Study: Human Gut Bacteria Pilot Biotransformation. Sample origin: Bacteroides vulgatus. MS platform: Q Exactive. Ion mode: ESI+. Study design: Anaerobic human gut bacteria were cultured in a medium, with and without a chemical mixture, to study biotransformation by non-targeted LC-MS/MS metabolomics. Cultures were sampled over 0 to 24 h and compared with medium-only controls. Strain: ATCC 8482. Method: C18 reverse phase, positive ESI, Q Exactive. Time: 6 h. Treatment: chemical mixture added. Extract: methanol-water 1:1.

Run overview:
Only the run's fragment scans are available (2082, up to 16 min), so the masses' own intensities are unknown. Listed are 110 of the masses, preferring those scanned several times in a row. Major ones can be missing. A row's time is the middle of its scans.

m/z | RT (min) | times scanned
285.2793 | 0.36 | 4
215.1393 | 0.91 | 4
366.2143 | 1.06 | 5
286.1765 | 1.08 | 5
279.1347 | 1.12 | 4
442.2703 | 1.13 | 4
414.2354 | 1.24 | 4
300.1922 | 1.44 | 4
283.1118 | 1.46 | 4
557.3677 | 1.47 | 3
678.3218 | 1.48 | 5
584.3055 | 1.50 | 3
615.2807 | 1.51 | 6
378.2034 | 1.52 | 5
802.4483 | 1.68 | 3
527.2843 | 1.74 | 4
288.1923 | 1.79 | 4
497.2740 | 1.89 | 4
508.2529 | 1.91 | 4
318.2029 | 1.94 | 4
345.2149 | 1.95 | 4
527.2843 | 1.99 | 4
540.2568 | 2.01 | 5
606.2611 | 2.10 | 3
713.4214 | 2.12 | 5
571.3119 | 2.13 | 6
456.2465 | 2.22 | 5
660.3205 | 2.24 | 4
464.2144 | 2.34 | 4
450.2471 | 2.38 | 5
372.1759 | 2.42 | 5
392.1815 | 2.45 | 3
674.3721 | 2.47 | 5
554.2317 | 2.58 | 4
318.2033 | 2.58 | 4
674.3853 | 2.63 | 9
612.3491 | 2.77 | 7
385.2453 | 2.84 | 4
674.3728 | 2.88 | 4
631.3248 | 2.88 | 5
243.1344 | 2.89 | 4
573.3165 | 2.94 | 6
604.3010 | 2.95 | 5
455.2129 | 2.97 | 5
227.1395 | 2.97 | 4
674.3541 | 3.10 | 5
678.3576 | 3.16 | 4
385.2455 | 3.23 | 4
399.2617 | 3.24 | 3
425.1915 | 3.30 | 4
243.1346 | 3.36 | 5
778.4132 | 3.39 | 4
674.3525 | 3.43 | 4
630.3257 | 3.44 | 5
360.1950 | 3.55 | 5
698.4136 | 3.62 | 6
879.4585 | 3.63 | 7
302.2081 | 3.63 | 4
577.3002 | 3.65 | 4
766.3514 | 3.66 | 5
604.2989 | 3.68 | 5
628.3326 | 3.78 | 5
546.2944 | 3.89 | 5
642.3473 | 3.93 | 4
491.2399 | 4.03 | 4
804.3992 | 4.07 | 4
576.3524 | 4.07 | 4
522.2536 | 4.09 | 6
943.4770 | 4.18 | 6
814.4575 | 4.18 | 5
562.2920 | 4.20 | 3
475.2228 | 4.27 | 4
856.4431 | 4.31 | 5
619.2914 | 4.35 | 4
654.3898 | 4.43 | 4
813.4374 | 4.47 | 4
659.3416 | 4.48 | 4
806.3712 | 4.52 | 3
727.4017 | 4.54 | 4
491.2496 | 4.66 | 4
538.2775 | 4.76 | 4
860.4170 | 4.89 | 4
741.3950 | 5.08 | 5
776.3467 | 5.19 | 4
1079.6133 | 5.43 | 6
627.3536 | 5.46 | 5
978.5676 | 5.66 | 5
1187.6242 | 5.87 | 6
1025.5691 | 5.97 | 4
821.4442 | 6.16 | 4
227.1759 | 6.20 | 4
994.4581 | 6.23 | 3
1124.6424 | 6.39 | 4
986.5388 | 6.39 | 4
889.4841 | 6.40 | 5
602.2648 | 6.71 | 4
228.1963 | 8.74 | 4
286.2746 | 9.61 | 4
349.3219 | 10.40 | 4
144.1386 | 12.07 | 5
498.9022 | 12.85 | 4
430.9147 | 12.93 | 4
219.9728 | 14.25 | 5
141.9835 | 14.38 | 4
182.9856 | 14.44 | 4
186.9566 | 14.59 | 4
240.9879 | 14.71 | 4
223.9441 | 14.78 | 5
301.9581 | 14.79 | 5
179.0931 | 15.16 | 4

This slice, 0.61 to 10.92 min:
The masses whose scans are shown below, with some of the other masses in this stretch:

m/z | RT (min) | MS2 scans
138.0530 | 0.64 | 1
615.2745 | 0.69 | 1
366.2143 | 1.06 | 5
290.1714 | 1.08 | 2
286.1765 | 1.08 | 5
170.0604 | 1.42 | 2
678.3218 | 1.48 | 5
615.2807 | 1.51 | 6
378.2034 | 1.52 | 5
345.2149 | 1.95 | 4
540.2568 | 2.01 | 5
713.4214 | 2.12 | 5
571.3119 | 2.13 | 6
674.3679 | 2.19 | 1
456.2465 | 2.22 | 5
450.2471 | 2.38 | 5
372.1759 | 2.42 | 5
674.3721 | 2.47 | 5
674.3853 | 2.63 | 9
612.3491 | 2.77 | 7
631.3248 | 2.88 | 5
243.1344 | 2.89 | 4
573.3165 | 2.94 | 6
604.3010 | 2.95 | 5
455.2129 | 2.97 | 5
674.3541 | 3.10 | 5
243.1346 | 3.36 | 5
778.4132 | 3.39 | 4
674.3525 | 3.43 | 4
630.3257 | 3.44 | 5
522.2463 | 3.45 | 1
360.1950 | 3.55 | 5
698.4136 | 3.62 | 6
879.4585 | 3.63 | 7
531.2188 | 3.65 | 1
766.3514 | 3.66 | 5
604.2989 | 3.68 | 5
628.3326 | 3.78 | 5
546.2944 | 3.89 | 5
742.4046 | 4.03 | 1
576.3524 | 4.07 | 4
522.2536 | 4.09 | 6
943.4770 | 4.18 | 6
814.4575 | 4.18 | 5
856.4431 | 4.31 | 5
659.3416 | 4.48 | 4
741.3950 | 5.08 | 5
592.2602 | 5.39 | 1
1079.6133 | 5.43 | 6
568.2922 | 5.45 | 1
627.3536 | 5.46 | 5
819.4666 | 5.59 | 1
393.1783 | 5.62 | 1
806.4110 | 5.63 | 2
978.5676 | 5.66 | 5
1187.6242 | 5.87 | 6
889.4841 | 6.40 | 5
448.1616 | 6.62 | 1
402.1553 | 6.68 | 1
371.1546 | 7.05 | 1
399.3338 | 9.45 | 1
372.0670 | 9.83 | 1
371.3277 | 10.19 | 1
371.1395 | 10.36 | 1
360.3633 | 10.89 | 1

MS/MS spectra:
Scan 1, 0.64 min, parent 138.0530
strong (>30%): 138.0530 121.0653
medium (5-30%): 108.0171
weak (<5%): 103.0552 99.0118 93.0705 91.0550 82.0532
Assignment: Unknown.

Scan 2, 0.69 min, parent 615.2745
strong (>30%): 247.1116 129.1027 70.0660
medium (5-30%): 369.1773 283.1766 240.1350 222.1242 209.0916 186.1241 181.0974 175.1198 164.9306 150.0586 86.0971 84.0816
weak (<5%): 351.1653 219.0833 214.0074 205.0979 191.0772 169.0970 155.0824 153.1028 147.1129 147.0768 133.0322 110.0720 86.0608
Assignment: Fragments with one fitting formula: 129.1027 C6H13N2O+, 86.0971 C5H12N+, 84.0816 C5H10N+. Possible markers: 84.0816 (lysine or pipecolate immonium).

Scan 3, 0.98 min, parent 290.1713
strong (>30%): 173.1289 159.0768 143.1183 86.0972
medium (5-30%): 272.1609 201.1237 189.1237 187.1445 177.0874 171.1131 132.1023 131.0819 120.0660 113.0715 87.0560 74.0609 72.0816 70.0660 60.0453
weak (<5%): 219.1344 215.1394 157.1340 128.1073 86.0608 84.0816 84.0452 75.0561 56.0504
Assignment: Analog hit: Ser-Ile | CCC(C)C(NC(=O)C(N)CO)C(=O)O | [M+H]+ | delta +71.0371 | +C3H5NO. 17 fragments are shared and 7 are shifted. So [M+H]+ of C12H23N3O5. The link is tentative.

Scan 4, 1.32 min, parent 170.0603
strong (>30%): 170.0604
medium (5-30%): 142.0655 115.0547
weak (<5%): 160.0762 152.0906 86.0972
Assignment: The ion is C11H8NO+.

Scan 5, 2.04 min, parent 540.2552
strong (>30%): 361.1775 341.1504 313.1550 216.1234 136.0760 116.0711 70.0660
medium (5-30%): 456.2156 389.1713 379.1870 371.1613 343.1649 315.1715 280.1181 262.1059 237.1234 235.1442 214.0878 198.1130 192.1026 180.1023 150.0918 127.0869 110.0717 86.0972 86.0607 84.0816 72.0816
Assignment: Ion C25H38N3O10+, likely [M+H]+ of C25H37N3O10; structure open. Likely class: Carboxylic acids and derivatives.
Possible structures for C25H37N3O10 [M+H]+ (probability): CC(C)C(NCC(=O)C(O)C(O)C(O)CO)C(=O)NC(Cc1ccc(O)cc1)C(=O)N1CCCC1C(=O)O (in silico) 0.11; CC(C)C(NC(=O)C(Cc1ccc(O)cc1)NCC(=O)C(O)C(O)C(O)CO)C(=O)N1CCCC1C(=O)O (in silico) 0.06; something else 0.83

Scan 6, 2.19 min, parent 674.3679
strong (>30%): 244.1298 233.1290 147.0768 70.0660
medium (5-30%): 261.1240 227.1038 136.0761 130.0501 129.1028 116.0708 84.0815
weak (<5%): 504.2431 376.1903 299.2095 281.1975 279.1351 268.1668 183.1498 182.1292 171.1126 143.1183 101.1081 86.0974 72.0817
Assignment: Fragments with one fitting formula: 147.0768 C5H11N2O3+, 130.0501 C5H8NO3+, 129.1028 C6H13N2O+, 116.0708 C5H10NO2+, 84.0815 C5H10N+. Possible markers: 84.0815 (lysine or pipecolate immonium).

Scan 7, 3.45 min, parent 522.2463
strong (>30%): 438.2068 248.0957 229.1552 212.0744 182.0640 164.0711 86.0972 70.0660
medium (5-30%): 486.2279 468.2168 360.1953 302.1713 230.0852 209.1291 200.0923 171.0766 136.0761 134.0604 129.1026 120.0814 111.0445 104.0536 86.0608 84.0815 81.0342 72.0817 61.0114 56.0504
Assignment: Fragment formulas: 212.0744 C10H14NO2S+, 182.0640 C9H12NOS+, 70.0660 C4H8N+. Ion C22H40N3O9S+, likely [M+H]+ of C22H39N3O9S; structure open.
Possible structures for C22H39N3O9S [M+H]+ (probability): CSCCC(NCC(=O)C(O)C(O)C(O)CO)C(=O)N1CCCC1C(=O)NC(CC(C)C)C(=O)O (in silico) 0.06; CCC(C)C(NC(=O)C1CCCN1C(=O)C(CCSC)NCC(=O)C(O)C(O)C(O)CO)C(=O)O (in silico) 0.05; something else 0.89

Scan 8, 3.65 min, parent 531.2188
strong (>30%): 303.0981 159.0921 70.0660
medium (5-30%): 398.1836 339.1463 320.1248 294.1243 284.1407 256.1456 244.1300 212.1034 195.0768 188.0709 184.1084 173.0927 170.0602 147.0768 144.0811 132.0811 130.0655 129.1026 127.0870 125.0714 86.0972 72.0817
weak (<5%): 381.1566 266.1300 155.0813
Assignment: Fragment formulas: 303.0981 C15H15N2O5+, 294.1243 C17H16N3O2+, 159.0921 C10H11N2+, 70.0660 C4H8N+. Ion C24H31N6O8+, likely [M+H]+ of C24H30N6O8; structure open. Likely class: Polypeptides.
Possible structures for C24H30N6O8 [M+H]+ (probability): NC(=O)CC(N)C(=O)N1CCCC1C(=O)NC(Cc1c[nH]c2ccccc12)C(=O)NC(CC(=O)O)C(=O)O (in silico) 0.22; something else 0.78

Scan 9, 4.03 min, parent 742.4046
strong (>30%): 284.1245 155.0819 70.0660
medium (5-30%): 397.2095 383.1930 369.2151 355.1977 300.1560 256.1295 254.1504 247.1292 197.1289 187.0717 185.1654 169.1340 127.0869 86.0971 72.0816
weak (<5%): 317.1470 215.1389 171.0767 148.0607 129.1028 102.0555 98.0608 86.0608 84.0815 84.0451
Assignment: Fragments with one fitting formula: 169.1340 C9H17N2O+, 155.0819 C7H11N2O2+, 86.0971 C5H12N+, 72.0816 C4H10N+, 70.0660 C4H8N+. Possible markers: 86.0971 (leucine or isoleucine immonium), 70.0660 (proline immonium).

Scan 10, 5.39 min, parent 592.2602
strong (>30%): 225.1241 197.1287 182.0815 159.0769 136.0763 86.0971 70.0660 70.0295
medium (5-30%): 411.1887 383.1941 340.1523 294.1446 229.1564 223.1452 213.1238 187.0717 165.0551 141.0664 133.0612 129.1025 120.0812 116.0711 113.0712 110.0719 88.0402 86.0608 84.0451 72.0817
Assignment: Ion C27H38N5O10+, likely [M+H]+ of C27H37N5O10; structure open. Likely class: Polypeptides.

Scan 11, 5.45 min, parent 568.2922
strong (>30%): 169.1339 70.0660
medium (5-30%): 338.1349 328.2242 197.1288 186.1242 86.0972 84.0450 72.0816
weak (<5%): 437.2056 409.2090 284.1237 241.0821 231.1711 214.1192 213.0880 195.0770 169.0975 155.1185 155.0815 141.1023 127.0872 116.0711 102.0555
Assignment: Fragments with one fitting formula: 169.1339 C9H17N2O+, 86.0972 C5H12N+, 84.0450 C4H6NO+, 72.0816 C4H10N+, 70.0660 C4H8N+. Possible markers: 86.0972 (leucine or isoleucine immonium), 70.0660 (proline immonium).

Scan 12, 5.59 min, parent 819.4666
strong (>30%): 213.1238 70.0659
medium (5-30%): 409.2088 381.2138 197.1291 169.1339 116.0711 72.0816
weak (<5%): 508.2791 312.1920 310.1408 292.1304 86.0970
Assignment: Fragments with one fitting formula: 169.1339 C9H17N2O+, 116.0711 C5H10NO2+, 72.0816 C4H10N+, 70.0659 C4H8N+. Possible markers: 70.0659 (proline immonium).

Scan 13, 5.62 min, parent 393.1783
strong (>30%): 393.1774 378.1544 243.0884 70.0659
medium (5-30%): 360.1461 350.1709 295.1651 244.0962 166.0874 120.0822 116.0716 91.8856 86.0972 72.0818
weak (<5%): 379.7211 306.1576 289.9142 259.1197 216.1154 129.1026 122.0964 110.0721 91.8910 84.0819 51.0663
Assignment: Fragment formulas: 295.1651 C15H23N2O4+, 243.0884 C12H11N4O2+, 86.0972 C5H12N+, 70.0659 C4H8N+. [M+H]+ of C18H24N4O6; best candidate, uncertain: Cc1cc2c(cc1C)N(CC(O)C(O)C(O)CO)c1[nH]c(=O)[nH]c(=O)c1N2C.
Possible structures for C18H24N4O6 [M+H]+ (probability): Cc1cc2c(cc1C)N(CC(O)C(O)C(O)CO)c1[nH]c(=O)[nH]c(=O)c1N2C 0.64; something else 0.36

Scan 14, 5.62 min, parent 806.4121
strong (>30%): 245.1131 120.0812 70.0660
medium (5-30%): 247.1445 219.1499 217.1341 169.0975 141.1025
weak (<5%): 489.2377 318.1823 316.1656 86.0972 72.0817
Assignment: Likely CC(NC(=O)C(NC(=O)C(N)Cc1ccccc1)C(C)C)C(=O)N1CCCC1C(=O)NC(Cc1ccccc1)C(=O)N1CCCC1C(=O)NC(CCC(=O)O)C(=O)O or a close isomer (C41H55N7O10, [M+H]+). Likely class: Carboxylic acids and derivatives.

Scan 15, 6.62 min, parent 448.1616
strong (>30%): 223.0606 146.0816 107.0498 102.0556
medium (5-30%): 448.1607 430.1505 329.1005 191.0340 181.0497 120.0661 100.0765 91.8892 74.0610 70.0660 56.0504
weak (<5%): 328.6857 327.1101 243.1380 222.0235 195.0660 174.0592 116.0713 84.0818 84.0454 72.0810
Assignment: Assigned product ions: 146.0816 C6H12NO3+, 107.0498 C7H7O+. Ion C22H26NO9+, likely [M+H]+ of C22H25NO9; structure open.

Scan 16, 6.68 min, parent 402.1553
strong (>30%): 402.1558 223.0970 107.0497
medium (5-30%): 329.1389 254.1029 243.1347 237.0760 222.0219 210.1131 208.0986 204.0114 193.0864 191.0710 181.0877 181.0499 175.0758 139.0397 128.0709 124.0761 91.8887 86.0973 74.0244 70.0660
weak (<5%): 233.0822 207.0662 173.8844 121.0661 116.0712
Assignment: Fragments: 329.1389 C19H21O5+, 254.1029 C12H16NO5+, 223.0970 C12H15O4+, 128.0709 C6H10NO2+, 107.0497 C7H7O+, 86.0973 C5H12N+. Ion C21H24NO7+, likely [M+H]+ of C21H23NO7; structure open.

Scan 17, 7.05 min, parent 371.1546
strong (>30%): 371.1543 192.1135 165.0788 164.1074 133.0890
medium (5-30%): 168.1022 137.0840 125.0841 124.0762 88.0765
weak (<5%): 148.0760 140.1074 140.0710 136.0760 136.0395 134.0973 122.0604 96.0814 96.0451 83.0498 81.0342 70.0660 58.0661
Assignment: Fragment formulas: 192.1135 C10H14N3O+, 168.1022 C9H14NO2+, 164.1074 C10H14NO+. Best ion formula, uncertain: C19H23N4O2S+.

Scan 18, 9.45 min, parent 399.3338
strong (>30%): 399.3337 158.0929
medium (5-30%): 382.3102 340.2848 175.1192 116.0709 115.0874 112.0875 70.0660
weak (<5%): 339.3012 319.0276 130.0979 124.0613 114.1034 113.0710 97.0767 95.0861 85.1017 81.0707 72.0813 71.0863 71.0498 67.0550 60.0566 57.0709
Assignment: Ion C21H43N4O3+, likely [M+H]+ of C21H42N4O3; structure open. Likely class: Carboxylic acids and derivatives.

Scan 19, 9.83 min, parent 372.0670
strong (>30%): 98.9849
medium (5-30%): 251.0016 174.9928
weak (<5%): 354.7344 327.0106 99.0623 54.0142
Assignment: Formula candidates: C9H20NNaO11P+, score 0.21.

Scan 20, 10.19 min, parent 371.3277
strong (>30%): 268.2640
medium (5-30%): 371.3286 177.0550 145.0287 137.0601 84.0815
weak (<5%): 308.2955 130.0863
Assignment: Assigned ions: 268.2640 C17H34NO+, 137.0601 C8H9O2+, 84.0815 C5H10N+. Best ion formula, uncertain: C21H43N2O3+.

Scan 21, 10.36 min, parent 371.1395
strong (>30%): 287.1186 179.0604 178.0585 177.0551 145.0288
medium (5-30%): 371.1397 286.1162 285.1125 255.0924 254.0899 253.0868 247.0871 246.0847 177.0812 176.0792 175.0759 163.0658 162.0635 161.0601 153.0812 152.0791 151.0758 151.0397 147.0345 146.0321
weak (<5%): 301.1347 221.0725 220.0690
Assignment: Formula candidates: C15H23N4O5S+, score 0.13.

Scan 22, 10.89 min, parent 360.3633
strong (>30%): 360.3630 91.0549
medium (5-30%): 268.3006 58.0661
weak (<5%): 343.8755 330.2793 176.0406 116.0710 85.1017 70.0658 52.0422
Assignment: [M]+ of C25H46N: Cetalkonium, CCCCCCCCCCCCCCCC[N+](C)(C)Cc1ccccc1, or an isomer much like it. Likely class: Benzene and substituted derivatives.

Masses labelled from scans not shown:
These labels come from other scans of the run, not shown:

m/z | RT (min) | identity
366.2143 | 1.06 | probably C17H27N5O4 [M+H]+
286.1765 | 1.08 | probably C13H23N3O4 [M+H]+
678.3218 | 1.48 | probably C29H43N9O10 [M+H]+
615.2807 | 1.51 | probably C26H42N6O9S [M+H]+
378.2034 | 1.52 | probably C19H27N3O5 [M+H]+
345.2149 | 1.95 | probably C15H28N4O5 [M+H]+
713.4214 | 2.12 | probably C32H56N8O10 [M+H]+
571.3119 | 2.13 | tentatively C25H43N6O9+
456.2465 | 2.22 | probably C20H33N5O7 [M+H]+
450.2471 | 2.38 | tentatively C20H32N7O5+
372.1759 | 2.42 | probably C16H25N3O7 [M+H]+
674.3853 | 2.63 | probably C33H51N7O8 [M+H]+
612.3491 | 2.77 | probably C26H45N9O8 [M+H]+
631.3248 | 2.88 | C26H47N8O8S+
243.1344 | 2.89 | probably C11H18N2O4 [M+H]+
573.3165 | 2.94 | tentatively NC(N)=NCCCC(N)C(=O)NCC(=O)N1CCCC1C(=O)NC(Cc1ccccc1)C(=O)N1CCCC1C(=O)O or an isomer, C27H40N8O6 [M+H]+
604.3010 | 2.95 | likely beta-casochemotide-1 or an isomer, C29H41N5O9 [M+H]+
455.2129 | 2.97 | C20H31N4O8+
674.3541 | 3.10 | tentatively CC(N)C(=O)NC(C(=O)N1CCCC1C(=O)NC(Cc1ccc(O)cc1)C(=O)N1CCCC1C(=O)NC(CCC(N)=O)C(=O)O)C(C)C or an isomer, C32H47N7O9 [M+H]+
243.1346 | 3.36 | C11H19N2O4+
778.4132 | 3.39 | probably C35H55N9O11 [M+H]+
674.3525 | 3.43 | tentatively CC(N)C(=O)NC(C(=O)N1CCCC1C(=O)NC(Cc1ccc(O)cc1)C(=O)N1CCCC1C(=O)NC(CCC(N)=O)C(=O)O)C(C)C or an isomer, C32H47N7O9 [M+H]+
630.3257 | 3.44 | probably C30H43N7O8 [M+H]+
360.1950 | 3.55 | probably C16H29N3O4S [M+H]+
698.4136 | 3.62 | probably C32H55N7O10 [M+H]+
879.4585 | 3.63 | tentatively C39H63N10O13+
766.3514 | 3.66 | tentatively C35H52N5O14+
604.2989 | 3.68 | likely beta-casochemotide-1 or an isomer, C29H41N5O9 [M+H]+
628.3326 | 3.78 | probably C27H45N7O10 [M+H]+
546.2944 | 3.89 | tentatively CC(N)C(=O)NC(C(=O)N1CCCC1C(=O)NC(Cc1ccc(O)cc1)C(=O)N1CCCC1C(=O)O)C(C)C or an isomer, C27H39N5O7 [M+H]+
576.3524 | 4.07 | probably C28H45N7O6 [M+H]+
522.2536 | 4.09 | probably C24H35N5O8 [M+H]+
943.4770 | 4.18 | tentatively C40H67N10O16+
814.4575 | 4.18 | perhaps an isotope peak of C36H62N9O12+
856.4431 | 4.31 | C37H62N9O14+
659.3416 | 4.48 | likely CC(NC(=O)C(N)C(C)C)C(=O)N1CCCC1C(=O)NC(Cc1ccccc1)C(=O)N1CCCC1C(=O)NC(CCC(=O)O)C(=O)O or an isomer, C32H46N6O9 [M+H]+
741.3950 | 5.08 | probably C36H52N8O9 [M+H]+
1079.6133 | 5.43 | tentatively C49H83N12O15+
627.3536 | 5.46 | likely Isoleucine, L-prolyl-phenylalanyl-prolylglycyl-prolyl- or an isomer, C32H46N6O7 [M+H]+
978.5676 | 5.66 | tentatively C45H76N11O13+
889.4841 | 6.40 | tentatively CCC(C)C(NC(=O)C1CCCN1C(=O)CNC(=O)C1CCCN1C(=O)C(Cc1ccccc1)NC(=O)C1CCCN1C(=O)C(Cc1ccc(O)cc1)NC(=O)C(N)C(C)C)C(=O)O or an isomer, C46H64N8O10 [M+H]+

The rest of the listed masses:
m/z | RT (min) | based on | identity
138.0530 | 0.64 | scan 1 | unknown
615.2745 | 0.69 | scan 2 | unknown
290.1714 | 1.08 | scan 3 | probably C12H23N3O5 [M+H]+
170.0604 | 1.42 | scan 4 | C11H8NO+
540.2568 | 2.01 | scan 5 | probably C25H37N3O10 [M+H]+
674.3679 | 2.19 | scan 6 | unknown
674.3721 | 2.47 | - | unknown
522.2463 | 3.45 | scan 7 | probably C22H39N3O9S [M+H]+
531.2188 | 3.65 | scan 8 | probably C24H30N6O8 [M+H]+
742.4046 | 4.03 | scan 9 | unknown
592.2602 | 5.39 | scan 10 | probably C27H37N5O10 [M+H]+
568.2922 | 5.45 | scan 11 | unknown
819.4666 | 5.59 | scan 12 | unknown
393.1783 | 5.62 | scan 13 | tentatively Cc1cc2c(cc1C)N(CC(O)C(O)C(O)CO)c1[nH]c(=O)[nH]c(=O)c1N2C, C18H24N4O6 [M+H]+
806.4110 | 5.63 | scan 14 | likely CC(NC(=O)C(NC(=O)C(N)Cc1ccccc1)C(C)C)C(=O)N1CCCC1C(=O)NC(Cc1ccccc1)C(=O)N1CCCC1C(=O)NC(CCC(=O)O)C(=O)O or an isomer, C41H55N7O10 [M+H]+
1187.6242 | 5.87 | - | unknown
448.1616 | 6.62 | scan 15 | probably C22H25NO9 [M+H]+
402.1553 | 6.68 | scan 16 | probably C21H23NO7 [M+H]+
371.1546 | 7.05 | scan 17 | tentatively C19H23N4O2S+
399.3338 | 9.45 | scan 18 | probably C21H42N4O3 [M+H]+
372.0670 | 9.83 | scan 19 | unknown
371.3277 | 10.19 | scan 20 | tentatively C21H43N2O3+
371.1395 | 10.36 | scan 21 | unknown
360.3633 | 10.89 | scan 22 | Cetalkonium or an isomer, C25H46N [M]+, usually a lab contaminant